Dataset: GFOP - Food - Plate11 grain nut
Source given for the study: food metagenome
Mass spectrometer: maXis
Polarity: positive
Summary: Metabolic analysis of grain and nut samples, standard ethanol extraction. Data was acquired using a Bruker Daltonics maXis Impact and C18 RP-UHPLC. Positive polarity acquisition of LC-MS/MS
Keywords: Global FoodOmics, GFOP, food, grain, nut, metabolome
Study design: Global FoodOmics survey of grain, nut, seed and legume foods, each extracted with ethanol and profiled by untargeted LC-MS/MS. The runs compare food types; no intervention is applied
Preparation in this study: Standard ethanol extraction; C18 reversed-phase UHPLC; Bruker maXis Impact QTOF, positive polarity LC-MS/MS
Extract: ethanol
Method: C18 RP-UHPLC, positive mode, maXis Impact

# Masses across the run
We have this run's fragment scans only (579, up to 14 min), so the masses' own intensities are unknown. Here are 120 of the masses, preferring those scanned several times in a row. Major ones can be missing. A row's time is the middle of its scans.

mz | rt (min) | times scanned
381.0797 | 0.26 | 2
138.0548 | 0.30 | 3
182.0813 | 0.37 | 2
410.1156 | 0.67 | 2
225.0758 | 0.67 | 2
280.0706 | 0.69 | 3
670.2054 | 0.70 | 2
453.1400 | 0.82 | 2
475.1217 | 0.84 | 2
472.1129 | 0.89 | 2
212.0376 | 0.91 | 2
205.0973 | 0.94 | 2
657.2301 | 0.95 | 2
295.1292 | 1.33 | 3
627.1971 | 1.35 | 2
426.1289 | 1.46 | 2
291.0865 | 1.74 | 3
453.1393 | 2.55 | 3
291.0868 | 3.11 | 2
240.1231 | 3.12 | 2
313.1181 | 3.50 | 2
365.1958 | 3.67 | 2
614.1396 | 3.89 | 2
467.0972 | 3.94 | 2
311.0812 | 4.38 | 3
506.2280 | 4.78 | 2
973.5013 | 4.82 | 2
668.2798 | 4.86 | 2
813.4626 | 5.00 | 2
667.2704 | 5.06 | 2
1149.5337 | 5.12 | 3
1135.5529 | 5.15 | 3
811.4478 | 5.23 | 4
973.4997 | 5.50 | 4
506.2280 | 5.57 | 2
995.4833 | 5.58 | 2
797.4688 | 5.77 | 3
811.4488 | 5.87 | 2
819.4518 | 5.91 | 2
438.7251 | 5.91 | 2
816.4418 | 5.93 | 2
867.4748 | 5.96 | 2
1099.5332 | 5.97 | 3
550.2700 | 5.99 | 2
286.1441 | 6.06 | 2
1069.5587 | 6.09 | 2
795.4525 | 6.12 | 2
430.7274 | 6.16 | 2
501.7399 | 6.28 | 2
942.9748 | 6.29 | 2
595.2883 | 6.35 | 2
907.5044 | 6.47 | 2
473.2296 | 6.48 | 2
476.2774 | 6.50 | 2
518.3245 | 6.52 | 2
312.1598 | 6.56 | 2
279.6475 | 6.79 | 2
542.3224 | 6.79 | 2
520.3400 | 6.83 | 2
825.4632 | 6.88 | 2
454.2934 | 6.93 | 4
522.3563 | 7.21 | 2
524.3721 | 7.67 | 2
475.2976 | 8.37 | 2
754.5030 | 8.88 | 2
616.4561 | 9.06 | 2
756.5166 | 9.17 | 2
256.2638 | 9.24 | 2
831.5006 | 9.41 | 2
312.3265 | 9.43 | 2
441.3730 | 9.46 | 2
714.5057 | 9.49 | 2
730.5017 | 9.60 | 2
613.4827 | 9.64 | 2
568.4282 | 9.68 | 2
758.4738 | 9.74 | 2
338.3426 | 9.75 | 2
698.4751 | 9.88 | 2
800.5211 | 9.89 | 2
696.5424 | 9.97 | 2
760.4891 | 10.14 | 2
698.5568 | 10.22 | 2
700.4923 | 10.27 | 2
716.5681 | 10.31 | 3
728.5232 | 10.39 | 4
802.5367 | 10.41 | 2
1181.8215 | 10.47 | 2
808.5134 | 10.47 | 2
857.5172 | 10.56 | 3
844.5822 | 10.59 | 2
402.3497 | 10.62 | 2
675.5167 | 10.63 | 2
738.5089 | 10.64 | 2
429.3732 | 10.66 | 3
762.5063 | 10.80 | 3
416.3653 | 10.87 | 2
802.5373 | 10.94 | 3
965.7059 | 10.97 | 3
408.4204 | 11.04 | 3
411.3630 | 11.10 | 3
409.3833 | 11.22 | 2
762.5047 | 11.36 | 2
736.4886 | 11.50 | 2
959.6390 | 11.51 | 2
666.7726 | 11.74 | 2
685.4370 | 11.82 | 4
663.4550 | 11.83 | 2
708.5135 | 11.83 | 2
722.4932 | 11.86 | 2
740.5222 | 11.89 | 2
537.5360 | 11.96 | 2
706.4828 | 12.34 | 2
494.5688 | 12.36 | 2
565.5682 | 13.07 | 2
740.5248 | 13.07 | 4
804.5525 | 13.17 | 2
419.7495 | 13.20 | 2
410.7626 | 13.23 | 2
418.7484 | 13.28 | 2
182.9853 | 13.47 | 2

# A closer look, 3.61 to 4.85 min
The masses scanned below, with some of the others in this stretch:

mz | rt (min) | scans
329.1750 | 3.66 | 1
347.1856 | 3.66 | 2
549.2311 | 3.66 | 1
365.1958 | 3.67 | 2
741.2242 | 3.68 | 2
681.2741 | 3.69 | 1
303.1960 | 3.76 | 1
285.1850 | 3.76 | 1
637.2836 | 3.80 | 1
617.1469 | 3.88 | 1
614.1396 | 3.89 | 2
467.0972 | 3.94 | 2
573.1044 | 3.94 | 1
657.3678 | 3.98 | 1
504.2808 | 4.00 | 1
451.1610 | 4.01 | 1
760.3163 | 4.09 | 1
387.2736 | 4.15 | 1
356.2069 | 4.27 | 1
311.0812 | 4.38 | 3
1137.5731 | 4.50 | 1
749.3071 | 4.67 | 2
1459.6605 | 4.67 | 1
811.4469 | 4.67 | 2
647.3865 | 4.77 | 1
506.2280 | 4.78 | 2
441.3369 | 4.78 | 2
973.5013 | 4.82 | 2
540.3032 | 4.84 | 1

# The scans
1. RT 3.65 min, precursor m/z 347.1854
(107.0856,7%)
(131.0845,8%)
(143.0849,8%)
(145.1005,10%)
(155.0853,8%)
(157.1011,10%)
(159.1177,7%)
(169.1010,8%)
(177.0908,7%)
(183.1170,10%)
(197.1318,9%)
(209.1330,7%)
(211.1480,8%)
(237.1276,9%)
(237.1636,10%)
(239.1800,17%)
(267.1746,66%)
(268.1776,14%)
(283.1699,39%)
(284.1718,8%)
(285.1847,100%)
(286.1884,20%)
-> The ion is C20H27O5+.
Assigned peaks:
107.0856 C8H11+
143.0849 C11H11+
145.1005 C11H13+
155.0853 C12H11+
157.1011 C12H13+
159.1177 C12H15+
169.1010 C13H13+
177.0908 C11H13O2+
183.1170 C14H15+
197.1318 C15H17+
209.1330 C16H17+
211.1480 C16H19+
237.1276 C17H17O+
237.1636 C18H21+
239.1800 C18H23+
267.1746 C19H23O+ loss of CH4O4
283.1699 C19H23O2+ loss of CH2O2 + H2O
285.1847 C19H25O2+ loss of CH2O3

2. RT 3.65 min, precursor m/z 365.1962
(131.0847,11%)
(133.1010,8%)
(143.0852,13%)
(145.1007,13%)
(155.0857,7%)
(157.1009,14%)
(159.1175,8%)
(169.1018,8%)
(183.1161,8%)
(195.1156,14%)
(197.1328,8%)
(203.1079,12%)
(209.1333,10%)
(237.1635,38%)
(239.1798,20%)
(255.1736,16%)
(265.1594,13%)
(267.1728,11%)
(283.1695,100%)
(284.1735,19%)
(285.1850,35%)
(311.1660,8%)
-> Ion C20H29O6+, likely [M+H]+ of C20H28O6; structure open.
Assigned peaks:
131.0847 C10H11+
133.1010 C10H13+
143.0852 C11H11+
145.1007 C11H13+
155.0857 C12H11+
157.1009 C12H13+
159.1175 C12H15+
169.1018 C13H13+
183.1161 C14H15+
197.1328 C15H17+
237.1635 C18H21+
239.1798 C18H23+
255.1736 C18H23O+
265.1594 C19H21O+
283.1695 C19H23O2+
285.1850 C19H25O2+ loss of CH4O4

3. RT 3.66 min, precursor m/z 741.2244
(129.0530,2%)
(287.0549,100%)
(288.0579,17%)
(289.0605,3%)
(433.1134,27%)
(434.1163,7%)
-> Ion C33H41O19+, likely [M+H]+ of C33H40O19; structure open.
Assigned peaks:
287.0549 C15H11O6+
433.1134 C21H21O10+
Chance of each structure for C33H40O19 [M+H]+:
CC1OC(Oc2cc(O)c3c(=O)c(OC4OC(C)C(O)C(O)C4OC4OC(CO)C(O)C(O)C4O)c(-c4ccc(O)cc4)oc3c2)C(O)C(O)C1O, p=0.13
CC1OC(Oc2cc(O)c3c(=O)c(OC4OC(C)C(OC5OC(CO)C(O)C(O)C5O)C(O)C4O)c(-c4ccc(O)cc4)oc3c2)C(O)C(O)C1O, p=0.13
Kaempferol-3-Glucoside-2''-Rhamnoside-7-Rhamnoside, CC1OC(Oc2cc(O)c3c(=O)c(OC4OC(CO)C(O)C(O)C4OC4OC(C)C(O)C(O)C4O)c(-c4ccc(O)cc4)oc3c2)C(O)C(O)C1O, p=0.08
CC1OC(Oc2c(-c3ccc(O)cc3)oc3cc(OC4OC(CO)C(O)C(O)C4OC4OC(C)C(O)C(O)C4O)cc(O)c3c2=O)C(O)C(O)C1O, p=0.08
not listed, p=0.58

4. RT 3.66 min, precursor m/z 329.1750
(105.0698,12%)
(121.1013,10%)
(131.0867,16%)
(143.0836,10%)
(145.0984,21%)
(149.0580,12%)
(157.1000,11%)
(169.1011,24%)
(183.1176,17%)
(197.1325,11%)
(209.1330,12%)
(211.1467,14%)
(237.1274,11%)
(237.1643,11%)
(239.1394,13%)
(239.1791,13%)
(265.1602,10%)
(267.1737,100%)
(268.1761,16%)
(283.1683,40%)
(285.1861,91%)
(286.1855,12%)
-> Comes out with scan 2, and the two masses fit one molecule, C20H28O6, as [M+H]+ there and [M+H-2H2O]+ here. The ion is then C20H25O4+.
Assigned peaks:
105.0698 C8H9+
121.1013 C9H13+
169.1011 C13H13+
183.1176 C14H15+
197.1325 C15H17+
209.1330 C16H17+
237.1274 C17H17O+ loss of C3H8O3
237.1643 C18H21+ loss of C2H4O4
239.1791 C18H23+ loss of C2H2O4
267.1737 C19H23O+ loss of CH2O3
283.1683 C19H23O2+ loss of CH2O2

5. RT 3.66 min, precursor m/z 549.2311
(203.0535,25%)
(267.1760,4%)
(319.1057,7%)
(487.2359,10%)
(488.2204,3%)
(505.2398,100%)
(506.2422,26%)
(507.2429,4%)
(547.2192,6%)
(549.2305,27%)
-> Ion C26H38NaO11+, likely [M+Na]+ of C26H38O11; structure open.
Assigned peaks:
203.0535 C6H12NaO6+
505.2398 C25H38NaO9+ loss of CO2
549.2305 precursor

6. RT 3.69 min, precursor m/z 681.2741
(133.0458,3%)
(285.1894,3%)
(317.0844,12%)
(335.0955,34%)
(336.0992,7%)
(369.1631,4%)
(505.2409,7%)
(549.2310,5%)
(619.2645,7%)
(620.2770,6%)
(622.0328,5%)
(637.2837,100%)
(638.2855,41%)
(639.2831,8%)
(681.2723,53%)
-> Best ion formula, uncertain: C31H46NaO15+.
Assigned peaks:
317.0844 C11H18NaO9+
335.0955 C11H20NaO10+
505.2409 C25H38NaO9+
549.2310 C26H38NaO11+
637.2837 C30H46NaO13+ loss of CO2
681.2723 precursor

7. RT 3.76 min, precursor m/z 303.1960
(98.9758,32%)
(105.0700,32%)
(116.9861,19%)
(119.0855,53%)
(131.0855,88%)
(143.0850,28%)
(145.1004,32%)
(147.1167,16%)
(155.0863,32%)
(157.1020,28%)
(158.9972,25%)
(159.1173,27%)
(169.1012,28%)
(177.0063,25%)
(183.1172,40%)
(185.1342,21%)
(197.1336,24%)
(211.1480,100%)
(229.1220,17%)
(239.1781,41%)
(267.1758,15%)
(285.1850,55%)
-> The ion is C19H27O3+.
Assigned peaks:
105.0700 C8H9+
119.0855 C9H11+
131.0855 C10H11+
143.0850 C11H11+
145.1004 C11H13+
147.1167 C11H15+
155.0863 C12H11+
157.1020 C12H13+
159.1173 C12H15+
169.1012 C13H13+
183.1172 C14H15+
211.1480 C16H19+ loss of C3H8O3
229.1220 C15H17O2+ loss of C4H10O
285.1850 C19H25O2+ loss of H2O

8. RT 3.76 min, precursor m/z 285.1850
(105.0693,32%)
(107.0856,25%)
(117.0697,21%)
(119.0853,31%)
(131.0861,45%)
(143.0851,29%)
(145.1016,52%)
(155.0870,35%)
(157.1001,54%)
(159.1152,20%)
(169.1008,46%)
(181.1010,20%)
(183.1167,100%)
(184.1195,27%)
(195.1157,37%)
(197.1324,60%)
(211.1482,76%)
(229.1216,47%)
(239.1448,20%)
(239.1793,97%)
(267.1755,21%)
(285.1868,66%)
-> Losses from the precursor: CH2O2 to 239.1793, C4H8 to 229.1216. Tentative formulas, best first: C19H25O2+ 0.92. Assuming C19H25O2+: fragment formulas: 239.1793 C18H23+, 229.1216 C15H17O2+, 211.1482 C16H19+, 197.1324 C15H17+, 183.1167 C14H15+, 181.1010 C14H13+, 169.1008 C13H13+, 145.1016 C11H13+, 143.0851 C11H11+, 131.0861 C10H11+, 119.0853 C9H11+, 117.0697 C9H9+, 107.0856 C8H11+, 105.0693 C8H9+.

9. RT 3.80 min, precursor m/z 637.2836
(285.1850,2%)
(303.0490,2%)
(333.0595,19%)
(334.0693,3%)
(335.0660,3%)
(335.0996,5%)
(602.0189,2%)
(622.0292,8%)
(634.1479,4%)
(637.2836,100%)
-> Best ion formula, uncertain: C30H46NaO13+.
Assigned peaks:
285.1850 C19H25O2+
303.0490 C15H11O7+
333.0595 C16H13O8+
334.0693 C16H14O8+•
637.2836 precursor

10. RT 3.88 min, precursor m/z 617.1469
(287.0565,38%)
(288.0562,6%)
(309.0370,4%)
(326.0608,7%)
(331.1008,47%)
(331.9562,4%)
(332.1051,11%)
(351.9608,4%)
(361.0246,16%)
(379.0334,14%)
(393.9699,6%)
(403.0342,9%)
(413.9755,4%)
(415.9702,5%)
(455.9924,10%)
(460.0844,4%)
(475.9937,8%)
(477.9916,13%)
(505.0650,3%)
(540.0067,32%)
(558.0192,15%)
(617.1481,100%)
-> Ion C27H30NaO15+, likely [M+Na]+ of C27H30O15; structure open.

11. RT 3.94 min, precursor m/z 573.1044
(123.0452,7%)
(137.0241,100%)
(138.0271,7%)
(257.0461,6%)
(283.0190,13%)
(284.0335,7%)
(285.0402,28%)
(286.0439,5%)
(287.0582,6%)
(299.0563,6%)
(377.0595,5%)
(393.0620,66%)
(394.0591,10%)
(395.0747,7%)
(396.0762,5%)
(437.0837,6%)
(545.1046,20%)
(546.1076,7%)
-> Best ion formula, uncertain: C30H21O12+.
Assigned peaks:
137.0241 C7H5O3+
285.0402 C15H9O6+
393.0620 C21H13O8+
395.0747 C21H15O8+

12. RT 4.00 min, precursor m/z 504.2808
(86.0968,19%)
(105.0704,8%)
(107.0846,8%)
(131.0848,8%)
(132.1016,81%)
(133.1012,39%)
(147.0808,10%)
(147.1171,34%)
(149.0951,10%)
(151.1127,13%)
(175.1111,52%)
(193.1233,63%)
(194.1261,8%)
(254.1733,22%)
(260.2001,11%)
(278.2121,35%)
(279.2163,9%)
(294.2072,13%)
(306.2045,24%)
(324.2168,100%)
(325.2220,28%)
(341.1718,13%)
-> Ion C24H42NO10+, likely [M+H]+ of C24H41NO10; structure open.
Assigned peaks:
86.0968 C5H12N+
105.0704 C8H9+
107.0846 C8H11+
131.0848 C10H11+
132.1016 C6H14NO2+
133.1012 C10H13+
147.0808 C10H11O+
147.1171 C11H15+
151.1127 C10H15O+
175.1111 C12H15O+
193.1233 C12H17O2+
260.2001 C17H26NO+
278.2121 C17H28NO2+
294.2072 C17H28NO3+
324.2168 C18H30NO4+
Chance of each structure for C24H41NO10 [M+H]+:
CCC(C)C(NC(=O)CC1CCC(O)C1CC=CCCOC1OC(CO)C(O)C(O)C1O)C(=O)O, p=0.23
not listed, p=0.77

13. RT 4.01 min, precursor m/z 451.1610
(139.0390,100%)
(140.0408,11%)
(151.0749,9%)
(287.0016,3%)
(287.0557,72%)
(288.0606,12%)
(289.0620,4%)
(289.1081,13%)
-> Ion C22H27O10+, likely [M+H]+ of C22H26O10; structure open.
Assigned peaks:
139.0390 C7H7O3+
151.0749 C9H11O2+
287.0557 C15H11O6+
289.1081 C16H17O5+

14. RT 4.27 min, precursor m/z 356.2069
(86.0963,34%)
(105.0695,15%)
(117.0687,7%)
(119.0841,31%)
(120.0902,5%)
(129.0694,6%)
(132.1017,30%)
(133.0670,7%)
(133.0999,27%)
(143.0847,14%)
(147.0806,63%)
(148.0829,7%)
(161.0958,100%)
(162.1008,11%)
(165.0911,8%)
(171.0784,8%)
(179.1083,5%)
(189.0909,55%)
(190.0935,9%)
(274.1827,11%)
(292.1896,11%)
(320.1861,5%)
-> Ion C18H30NO6+, likely [M+H]+ of C18H29NO6; structure open. Class: Carboxylic acids and derivatives.
Assigned peaks:
86.0963 C5H12N+
105.0695 C8H9+
129.0694 C10H9+
132.1017 C6H14NO2+
143.0847 C11H11+
147.0806 C10H11O+
161.0958 C11H13O+
165.0911 C10H13O2+
189.0909 C12H13O2+
292.1896 C17H26NO3+ loss of CH2O2 + H2O
320.1861 C18H26NO4+ loss of 2 H2O

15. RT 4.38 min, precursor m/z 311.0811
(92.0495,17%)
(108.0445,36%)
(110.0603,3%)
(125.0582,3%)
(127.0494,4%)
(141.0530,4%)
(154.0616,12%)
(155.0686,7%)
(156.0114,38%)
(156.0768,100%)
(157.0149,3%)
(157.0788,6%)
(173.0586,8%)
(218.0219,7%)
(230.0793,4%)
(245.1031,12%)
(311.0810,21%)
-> Likely Sulfadimethoxine, COc1cc(NS(=O)(=O)c2ccc(N)cc2)nc(OC)n1 (C12H14N4O4S, [M+H]+).
Assigned peaks:
92.0495 C6H6N+ (piece *c1ccc(N)cc1)
108.0445 C6H6NO+
154.0616 C6H8N3O2+ (piece *Nc1cc(OC)nc(OC)n1)
156.0114 C6H6NO2S+ (piece *S(=O)(=O)c1ccc(N)cc1)
156.0768 C6H10N3O2+ (piece *Nc1cc(OC)nc(OC)n1)
245.1031 C12H13N4O2+ loss of H2O2S
311.0810 precursor
Chance of each structure for C12H14N4O4S [M+H]+:
Sulfadimethoxine, COc1cc(NS(=O)(=O)c2ccc(N)cc2)nc(OC)n1, p=0.79
sulphamoprine, COc1cc(OC)nc(NS(=O)(=O)c2ccc(N)cc2)n1, p=0.09
Sulfadoxine, COc1ncnc(NS(=O)(=O)c2ccc(N)cc2)c1OC, p=0.05
not listed, p=0.07

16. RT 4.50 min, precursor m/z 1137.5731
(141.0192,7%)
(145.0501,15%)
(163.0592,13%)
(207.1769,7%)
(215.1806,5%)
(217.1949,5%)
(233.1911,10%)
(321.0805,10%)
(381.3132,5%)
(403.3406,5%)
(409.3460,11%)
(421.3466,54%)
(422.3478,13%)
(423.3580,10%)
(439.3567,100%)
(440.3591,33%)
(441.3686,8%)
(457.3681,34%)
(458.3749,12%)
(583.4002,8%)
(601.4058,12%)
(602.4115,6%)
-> Ion C54H89O25+, likely [M+H]+ of C54H88O25; structure open.
Assigned peaks:
141.0192 C6H5O4+
145.0501 C6H9O4+
163.0592 C6H11O5+
217.1949 C16H25+
321.0805 C12H17O10+
403.3406 C23H47O5+
409.3460 C29H45O+
421.3466 C30H45O+
439.3567 C30H47O2+
457.3681 C30H49O3+
458.3749 C30H50O3+•

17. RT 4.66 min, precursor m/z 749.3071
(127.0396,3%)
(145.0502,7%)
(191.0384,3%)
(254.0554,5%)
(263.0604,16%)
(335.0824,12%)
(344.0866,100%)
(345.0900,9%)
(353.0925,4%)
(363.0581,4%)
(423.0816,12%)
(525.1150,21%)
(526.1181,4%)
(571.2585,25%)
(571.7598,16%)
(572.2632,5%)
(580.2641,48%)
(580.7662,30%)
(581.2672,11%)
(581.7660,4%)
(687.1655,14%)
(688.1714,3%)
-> Best formula C36H41FN8O9 as [M+H]+; not identified further.
Assigned peaks:
254.0554 C13H8N3O3+
525.1150 C23H18FN6O8+

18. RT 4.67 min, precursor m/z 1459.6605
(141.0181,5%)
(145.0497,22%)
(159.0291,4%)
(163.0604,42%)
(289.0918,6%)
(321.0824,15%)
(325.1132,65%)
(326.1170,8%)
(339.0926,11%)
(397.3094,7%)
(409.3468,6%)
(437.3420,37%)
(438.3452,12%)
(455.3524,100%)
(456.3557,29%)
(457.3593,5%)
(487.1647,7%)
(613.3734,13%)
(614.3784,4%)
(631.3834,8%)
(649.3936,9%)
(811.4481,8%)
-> Fragments with one fitting formula: 163.0604 C6H11O5+, 145.0497 C6H9O4+. Possible markers: 163.0604 (hexose oxonium).

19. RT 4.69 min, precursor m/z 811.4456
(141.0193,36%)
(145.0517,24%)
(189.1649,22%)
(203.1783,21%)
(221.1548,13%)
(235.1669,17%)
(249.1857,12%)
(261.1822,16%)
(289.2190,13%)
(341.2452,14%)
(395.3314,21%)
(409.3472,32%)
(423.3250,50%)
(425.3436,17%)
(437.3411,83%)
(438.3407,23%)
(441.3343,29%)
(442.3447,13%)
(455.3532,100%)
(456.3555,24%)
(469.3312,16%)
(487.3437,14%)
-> Ion C42H67O15+, likely [M+H]+ of C42H66O15; structure open. Class: Prenol lipids.
Assigned peaks:
249.1857 C16H25O2+
395.3314 C28H43O+
409.3472 C29H45O+
423.3250 C29H43O2+
437.3411 C30H45O2+
442.3447 C29H46O3+•
455.3532 C30H47O3+
469.3312 C30H45O4+
487.3437 C30H47O5+
Chance of each structure for C42H66O15 [M+H]+:
Azukisaponin III, CC1(C(=O)O)CCC2(C)CCC3(C)C(=CCC4C5(C)CCC(OC6OC(C(=O)O)C(O)C(O)C6OC6OC(CO)C(O)C(O)C6O)C(C)(CO)C5CCC43C)C2C1, p=0.07
Spinasaponin B, CC1(C)CCC2(C(=O)O)CCC3(C)C(=CCC4C5(C)CCC(OC6OC(C(=O)O)C(O)C(OC7OC(CO)C(O)C(O)C7O)C6O)C(C)(CO)C5CCC43C)C2C1, p=0.05
not listed, p=0.88

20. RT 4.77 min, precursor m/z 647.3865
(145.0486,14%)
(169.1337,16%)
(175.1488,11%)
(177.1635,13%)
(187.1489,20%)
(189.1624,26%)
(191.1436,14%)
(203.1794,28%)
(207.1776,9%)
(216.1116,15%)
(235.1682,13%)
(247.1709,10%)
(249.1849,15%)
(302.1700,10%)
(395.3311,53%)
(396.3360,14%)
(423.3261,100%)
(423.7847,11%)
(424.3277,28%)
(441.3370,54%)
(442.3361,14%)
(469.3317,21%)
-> Fragments with one fitting formula: 169.1337 C9H17N2O+.

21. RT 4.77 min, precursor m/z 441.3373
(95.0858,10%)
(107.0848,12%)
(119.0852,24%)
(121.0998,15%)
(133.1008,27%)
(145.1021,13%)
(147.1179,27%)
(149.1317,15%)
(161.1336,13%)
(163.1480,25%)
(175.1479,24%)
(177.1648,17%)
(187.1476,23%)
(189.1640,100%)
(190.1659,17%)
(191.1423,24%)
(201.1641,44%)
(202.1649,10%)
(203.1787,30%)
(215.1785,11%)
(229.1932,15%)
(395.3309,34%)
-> The ion is C29H45O3+.
Assigned peaks:
95.0858 C7H11+
107.0848 C8H11+
119.0852 C9H11+
133.1008 C10H13+
145.1021 C11H13+
149.1317 C11H17+
163.1480 C12H19+
175.1479 C13H19+
187.1476 C14H19+
189.1640 C14H21+
191.1423 C13H19O+
201.1641 C15H21+
203.1787 C15H23+
215.1785 C16H23+
395.3309 C28H43O+ loss of CH2O2

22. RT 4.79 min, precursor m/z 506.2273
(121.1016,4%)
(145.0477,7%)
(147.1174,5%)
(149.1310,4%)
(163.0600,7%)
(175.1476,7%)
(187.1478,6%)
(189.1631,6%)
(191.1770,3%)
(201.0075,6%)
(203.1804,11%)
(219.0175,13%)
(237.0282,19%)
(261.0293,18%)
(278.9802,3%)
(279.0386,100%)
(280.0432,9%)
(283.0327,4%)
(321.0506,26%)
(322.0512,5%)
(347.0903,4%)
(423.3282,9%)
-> Fragments with one fitting formula: 163.0600 C6H11O5+, 147.1174 C11H15+.

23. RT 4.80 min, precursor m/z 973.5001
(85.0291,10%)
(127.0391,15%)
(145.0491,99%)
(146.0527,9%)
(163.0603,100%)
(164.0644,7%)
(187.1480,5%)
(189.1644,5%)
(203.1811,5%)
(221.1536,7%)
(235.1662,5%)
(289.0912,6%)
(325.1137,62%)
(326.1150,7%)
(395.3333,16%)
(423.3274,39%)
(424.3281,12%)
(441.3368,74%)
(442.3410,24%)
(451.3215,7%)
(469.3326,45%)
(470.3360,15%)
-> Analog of Saponarioside L (CC1(C)CCC2(C(=O)OC3OC(COC4OC(CO)C(O)C(O)C4O)C(O)C(OC4OC(CO)C(O)C(O)C4O)C3O)CCC3(C)C(=CCC4C5(C)CCC(OC6OCC(O)C(O)C6O)C(C)(C(=O)O)C5CCC43C)C2C1); mass difference -132.0423, -C5H8O4. 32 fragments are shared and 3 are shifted. That gives C48H76O20 ([M+H]+). Likely change: a pentose removed. The scaffold is a hypothesis.
Assigned peaks:
85.0291 C4H5O2+
127.0391 C6H7O3+
145.0491 C6H9O4+
163.0603 C6H11O5+
187.1480 C14H19+
189.1644 C14H21+
221.1536 C14H21O2+
289.0912 C12H17O8+
325.1137 C12H21O10+
423.3274 C29H43O2+
441.3368 C29H45O3+
451.3215 C30H43O3+
469.3326 C30H45O4+

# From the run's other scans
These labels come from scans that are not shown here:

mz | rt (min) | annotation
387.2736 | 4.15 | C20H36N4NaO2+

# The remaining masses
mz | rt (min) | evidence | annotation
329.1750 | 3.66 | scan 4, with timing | probably [M+H-2H2O]+ of the molecule that gives 365.1958 (C20H28O6)
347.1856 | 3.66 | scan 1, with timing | probably [M+H-H2O]+ of the molecule that gives 365.1958 (C20H28O6)
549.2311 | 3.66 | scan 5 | probably C26H38O11 [M+Na]+
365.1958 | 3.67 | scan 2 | probably C20H28O6 [M+H]+
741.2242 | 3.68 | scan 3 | probably C33H40O19 [M+H]+
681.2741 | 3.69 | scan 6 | tentatively C31H46NaO15+
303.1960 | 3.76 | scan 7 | C19H27O3+
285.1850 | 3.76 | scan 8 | no label
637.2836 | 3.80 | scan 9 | tentatively C30H46NaO13+
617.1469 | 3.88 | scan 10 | probably C27H30O15 [M+Na]+
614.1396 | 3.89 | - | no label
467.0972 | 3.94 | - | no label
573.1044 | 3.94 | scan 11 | tentatively C30H21O12+
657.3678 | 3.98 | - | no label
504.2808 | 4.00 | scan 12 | probably C24H41NO10 [M+H]+
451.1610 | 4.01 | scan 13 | probably C22H26O10 [M+H]+
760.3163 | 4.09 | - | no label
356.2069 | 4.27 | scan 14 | probably C18H29NO6 [M+H]+
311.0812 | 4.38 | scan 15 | likely Sulfadimethoxine, C12H14N4O4S [M+H]+, often an added standard
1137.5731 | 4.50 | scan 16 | probably C54H88O25 [M+H]+
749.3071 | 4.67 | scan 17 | probably C36H41FN8O9 [M+H]+
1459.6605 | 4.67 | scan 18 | no label
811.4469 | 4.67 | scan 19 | probably C42H66O15 [M+H]+
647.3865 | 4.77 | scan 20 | no label
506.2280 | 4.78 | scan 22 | no label
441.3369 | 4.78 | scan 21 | C29H45O3+
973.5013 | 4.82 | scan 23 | probably C48H76O20 [M+H]+
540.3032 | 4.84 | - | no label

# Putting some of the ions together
- At 3.67 min, 3 masses probably come from one molecule, C20H28O6: 365.1958 [M+H]+, 347.1856 [M+H-H2O]+ and 329.1750 [M+H-2H2O]+.